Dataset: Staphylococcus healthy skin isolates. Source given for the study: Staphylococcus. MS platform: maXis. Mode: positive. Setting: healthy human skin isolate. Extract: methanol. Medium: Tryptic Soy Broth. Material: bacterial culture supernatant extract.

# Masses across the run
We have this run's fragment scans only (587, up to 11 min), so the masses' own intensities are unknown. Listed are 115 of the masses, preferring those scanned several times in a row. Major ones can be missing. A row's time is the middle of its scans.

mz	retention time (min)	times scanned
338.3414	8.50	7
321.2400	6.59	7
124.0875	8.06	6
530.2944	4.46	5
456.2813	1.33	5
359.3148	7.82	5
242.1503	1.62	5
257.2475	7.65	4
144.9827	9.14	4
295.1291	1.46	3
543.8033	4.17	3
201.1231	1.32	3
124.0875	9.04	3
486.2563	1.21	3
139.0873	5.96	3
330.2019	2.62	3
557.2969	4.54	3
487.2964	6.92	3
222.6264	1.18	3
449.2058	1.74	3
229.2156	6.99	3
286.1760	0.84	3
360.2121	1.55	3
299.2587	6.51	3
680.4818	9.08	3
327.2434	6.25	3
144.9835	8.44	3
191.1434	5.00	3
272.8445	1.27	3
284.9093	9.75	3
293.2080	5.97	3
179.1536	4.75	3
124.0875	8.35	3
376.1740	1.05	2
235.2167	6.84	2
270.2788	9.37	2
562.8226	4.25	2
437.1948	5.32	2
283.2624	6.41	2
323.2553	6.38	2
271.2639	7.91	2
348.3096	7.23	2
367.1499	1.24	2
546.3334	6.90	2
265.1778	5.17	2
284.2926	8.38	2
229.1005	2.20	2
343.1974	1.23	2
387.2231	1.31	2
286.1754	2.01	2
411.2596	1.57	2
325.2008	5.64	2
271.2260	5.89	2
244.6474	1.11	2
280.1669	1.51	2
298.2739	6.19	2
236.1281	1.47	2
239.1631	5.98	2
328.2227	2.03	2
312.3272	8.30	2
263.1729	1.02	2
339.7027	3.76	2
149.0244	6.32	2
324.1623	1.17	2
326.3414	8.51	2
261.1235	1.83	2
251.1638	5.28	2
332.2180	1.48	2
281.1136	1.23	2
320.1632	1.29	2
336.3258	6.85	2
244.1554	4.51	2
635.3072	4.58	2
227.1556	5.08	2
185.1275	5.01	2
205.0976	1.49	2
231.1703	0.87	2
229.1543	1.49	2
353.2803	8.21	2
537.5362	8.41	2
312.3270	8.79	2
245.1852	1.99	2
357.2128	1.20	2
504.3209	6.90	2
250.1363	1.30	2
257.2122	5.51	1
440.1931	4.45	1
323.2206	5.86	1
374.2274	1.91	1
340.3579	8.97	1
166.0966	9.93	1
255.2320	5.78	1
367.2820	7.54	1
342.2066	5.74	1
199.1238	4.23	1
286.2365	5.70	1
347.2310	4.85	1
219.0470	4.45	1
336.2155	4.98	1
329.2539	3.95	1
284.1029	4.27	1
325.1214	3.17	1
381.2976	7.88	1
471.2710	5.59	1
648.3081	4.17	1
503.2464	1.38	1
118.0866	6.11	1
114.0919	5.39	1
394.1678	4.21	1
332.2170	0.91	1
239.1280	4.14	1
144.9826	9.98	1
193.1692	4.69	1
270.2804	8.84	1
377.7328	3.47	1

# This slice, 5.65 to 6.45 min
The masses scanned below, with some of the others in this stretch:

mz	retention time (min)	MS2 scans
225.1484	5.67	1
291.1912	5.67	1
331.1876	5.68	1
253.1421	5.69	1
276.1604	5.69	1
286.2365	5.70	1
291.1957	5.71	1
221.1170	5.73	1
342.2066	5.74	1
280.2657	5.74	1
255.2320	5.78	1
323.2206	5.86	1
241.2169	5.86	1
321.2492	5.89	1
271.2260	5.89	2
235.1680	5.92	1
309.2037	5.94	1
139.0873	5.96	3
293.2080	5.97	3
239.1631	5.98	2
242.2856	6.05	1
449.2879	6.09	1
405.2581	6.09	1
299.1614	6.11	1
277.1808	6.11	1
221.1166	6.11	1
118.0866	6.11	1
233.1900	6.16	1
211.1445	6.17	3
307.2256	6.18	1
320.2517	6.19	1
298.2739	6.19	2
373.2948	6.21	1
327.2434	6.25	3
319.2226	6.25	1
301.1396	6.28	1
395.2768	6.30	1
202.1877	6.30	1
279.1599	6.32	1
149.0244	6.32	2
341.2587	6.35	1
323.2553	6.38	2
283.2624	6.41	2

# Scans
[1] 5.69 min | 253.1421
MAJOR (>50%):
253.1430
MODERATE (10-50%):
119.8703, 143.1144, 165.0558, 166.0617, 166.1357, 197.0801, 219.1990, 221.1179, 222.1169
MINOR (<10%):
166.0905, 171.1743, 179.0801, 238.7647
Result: Mass differences fit CH4O to 221.1179, C4H8 to 197.0801. Likely formula C14H20O4 ([M+H]+, ion C14H21O4+). A better scan would help confirm this. Estimated probability 0.91.

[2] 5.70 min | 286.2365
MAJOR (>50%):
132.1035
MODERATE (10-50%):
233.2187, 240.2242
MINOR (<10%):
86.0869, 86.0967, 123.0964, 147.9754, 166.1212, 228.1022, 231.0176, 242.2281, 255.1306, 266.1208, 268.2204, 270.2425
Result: Likely formula C16H31NO3 ([M+H]+, ion C16H32NO3+). Estimated probability 0.70.
Chance of each structure for C16H31NO3 [M+H]+: Leu-C10:0, CCCCCCCCCC(=O)NC(CC(C)C)C(=O)O, p=21% | something else, p=79%

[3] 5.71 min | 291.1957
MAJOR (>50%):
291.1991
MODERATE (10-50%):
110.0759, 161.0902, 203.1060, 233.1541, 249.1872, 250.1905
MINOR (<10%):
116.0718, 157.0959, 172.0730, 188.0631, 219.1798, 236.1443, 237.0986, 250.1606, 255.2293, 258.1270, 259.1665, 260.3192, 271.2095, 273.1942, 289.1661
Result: Mass differences fit C2H2O to 249.1872. By mass alone: 116.0718 C5H10NO2+. No confident formula. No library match.

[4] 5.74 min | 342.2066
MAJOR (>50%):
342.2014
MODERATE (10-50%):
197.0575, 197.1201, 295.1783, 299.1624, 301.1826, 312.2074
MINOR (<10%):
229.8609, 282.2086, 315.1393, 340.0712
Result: Ion formula probably C19H29NNaO3+. This ion alone may not settle the call.

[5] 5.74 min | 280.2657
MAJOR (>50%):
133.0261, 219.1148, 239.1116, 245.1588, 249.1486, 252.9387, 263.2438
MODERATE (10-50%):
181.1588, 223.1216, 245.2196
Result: Ion formula probably C18H34NO+. A better scan would help confirm this.

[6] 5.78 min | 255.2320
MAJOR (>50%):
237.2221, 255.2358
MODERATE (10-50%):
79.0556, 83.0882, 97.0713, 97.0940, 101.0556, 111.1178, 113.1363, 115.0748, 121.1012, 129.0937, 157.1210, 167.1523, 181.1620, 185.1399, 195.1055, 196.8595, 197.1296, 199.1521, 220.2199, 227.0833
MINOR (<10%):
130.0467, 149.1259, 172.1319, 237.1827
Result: Mass differences fit H2O to 237.2221. By mass alone: 111.1178 C8H15+. No confident formula. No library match.

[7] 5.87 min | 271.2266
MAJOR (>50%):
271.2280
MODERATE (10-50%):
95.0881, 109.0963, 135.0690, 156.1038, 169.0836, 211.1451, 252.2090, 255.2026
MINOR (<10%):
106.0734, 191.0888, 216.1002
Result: Ion formula probably C16H31O3+. A better scan would help confirm this.

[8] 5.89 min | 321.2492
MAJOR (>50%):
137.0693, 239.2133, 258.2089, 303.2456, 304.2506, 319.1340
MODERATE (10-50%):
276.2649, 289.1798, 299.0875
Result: Ion formula probably C19H33N2O2+. A better scan would help confirm this. Estimated probability 0.73.

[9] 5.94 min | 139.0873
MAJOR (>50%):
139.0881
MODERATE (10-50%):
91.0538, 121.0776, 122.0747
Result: Mass differences fit H2O to 121.0776. The ion is C7H11N2O+. A better scan would help confirm this.

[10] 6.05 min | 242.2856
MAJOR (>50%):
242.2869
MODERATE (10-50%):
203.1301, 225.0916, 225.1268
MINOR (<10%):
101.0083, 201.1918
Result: Ion formula probably C16H36N+. A better scan would help confirm this.

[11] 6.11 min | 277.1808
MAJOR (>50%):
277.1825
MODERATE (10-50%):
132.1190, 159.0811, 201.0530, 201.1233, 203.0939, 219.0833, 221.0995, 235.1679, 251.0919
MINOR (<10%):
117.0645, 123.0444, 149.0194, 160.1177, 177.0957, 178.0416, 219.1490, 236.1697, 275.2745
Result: Ion formula probably C17H25O3+. A better scan would help confirm this.

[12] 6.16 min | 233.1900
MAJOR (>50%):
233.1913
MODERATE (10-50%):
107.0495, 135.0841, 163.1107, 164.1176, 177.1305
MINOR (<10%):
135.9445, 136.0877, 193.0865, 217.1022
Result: Peaks explained: 163.1107 C11H15O+, 107.0495 C7H7O+. The ion is C16H25O+.

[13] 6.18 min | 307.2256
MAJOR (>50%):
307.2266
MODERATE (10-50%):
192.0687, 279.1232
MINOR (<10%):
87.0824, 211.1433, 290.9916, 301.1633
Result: Ion formula probably C17H32NaO3+. This ion alone may not settle the call.

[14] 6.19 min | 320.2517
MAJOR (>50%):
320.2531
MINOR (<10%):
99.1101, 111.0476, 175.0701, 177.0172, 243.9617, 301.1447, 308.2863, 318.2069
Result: Ion formula probably C18H35NNaO2+. This ion alone may not settle the call.

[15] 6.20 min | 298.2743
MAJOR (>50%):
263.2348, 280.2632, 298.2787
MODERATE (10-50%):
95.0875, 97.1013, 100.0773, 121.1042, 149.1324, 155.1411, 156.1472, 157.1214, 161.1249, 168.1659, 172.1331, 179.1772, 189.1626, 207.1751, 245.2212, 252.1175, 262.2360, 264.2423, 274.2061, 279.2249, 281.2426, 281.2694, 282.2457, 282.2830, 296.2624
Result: Mass differences fit H2O to 280.2632. By mass alone: 100.0773 C5H10NO+, 97.1013 C7H13+. No confident formula. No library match.

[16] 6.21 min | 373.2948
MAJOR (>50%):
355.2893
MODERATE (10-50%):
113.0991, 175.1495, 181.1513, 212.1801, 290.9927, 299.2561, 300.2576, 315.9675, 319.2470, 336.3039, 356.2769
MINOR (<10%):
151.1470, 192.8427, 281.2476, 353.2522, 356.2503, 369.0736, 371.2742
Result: Ion formula probably C21H41O5+. A better scan would help confirm this.

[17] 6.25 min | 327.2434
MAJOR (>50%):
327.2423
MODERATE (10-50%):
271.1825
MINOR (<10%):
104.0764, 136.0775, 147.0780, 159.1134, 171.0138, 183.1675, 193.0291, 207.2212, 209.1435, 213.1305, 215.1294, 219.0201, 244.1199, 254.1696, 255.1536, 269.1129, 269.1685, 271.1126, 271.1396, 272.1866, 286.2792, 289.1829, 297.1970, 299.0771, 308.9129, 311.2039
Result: Mass differences fit C4H8 to 271.1825. Likely formula C21H30N2O ([M+H]+, ion C21H31N2O+). A better scan would help confirm this. Estimated probability 0.79.

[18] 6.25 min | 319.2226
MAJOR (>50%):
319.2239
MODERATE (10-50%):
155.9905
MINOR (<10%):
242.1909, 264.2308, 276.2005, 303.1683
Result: Ion formula probably C18H32NaO3+. This ion alone may not settle the call.

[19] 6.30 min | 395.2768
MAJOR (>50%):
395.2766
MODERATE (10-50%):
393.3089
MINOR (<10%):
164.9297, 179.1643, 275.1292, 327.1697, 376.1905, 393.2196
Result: Ion formula probably C21H40NaO5+. This ion alone may not settle the call.

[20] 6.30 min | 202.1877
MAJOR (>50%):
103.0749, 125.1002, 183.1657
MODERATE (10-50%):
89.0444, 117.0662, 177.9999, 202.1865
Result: Ion formula probably C12H25O2+. The selected precursor is its M+1 isotope peak.

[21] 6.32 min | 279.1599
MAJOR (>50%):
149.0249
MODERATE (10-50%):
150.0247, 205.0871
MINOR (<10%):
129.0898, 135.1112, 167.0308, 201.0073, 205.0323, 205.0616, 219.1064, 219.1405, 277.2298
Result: [M+H]+ of C16H22O4; a weak lead is Dibutyl phthalate, CCCCOC(=O)c1ccccc1C(=O)OCCCC or something close to it. Estimated probability 0.60.
Chance of each structure for C16H22O4 [M+H]+: Dibutyl phthalate, CCCCOC(=O)c1ccccc1C(=O)OCCCC, p=39% | Diisobutyl phthalate, CC(C)COC(=O)c1ccccc1C(=O)OCC(C)C, p=5% | Octyl hydrogen phthalate, CCCCCCCCOC(=O)c1ccccc1C(=O)O, p=4% | Butyl isobutyl phthalate, CCCCOC(=O)c1ccccc1C(=O)OCC(C)C, p=3% | something else, p=49%

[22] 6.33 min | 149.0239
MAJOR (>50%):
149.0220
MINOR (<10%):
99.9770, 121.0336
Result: Ion formula probably C8H5O3+. May be an in-source fragment.

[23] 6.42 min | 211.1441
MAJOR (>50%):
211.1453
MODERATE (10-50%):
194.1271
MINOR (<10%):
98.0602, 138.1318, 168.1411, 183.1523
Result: Likely formula C11H18N2O2 ([M+H]+, ion C11H19N2O2+).

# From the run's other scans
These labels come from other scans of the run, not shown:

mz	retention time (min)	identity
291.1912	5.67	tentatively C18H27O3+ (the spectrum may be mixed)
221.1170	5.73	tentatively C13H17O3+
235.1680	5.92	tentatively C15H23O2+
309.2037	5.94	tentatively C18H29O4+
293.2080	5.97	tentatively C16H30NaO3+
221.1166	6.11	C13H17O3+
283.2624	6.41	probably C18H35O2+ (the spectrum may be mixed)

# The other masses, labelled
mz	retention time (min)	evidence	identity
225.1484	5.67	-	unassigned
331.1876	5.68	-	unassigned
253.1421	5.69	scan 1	probably C14H20O4 [M+H]+
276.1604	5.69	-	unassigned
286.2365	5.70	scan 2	probably C16H31NO3 [M+H]+
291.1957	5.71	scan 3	unassigned
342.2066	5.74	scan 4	tentatively C19H29NNaO3+
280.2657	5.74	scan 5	tentatively C18H34NO+
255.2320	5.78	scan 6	unassigned
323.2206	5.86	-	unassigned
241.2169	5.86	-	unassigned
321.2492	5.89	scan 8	tentatively C19H33N2O2+
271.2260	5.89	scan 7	tentatively C16H31O3+
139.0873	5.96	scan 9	probably C7H11N2O+
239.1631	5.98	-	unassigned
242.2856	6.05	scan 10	tentatively C16H36N+
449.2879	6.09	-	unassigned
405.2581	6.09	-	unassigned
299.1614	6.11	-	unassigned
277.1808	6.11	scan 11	tentatively C17H25O3+
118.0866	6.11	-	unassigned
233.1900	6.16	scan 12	probably C16H25O+
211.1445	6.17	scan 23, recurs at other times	probably C11H18N2O2 [M+H]+ (perhaps background, or a peak's tail)
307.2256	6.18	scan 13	tentatively C17H32NaO3+
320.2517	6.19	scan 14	tentatively C18H35NNaO2+
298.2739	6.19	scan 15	unassigned
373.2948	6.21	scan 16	tentatively C21H41O5+
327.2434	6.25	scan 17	probably C21H30N2O [M+H]+
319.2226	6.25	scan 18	tentatively C18H32NaO3+
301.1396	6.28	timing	probably [M+Na]+ of the molecule that gives 279.1599 (tentatively Dibutyl phthalate or an isomer), usually a lab contaminant
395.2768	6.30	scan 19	tentatively C21H40NaO5+
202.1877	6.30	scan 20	perhaps an isotope peak of C12H25O2+
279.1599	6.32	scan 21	tentatively Dibutyl phthalate or an isomer, C16H22O4 [M+H]+, usually a lab contaminant
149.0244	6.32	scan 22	tentatively C8H5O3+
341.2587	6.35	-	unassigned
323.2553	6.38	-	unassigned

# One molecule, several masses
- At 6.32 min, 2 masses probably come from one molecule, tentatively Dibutyl phthalate or an isomer (C16H22O4), usually a lab contaminant: 279.1599 [M+H]+ and 301.1396 [M+Na]+.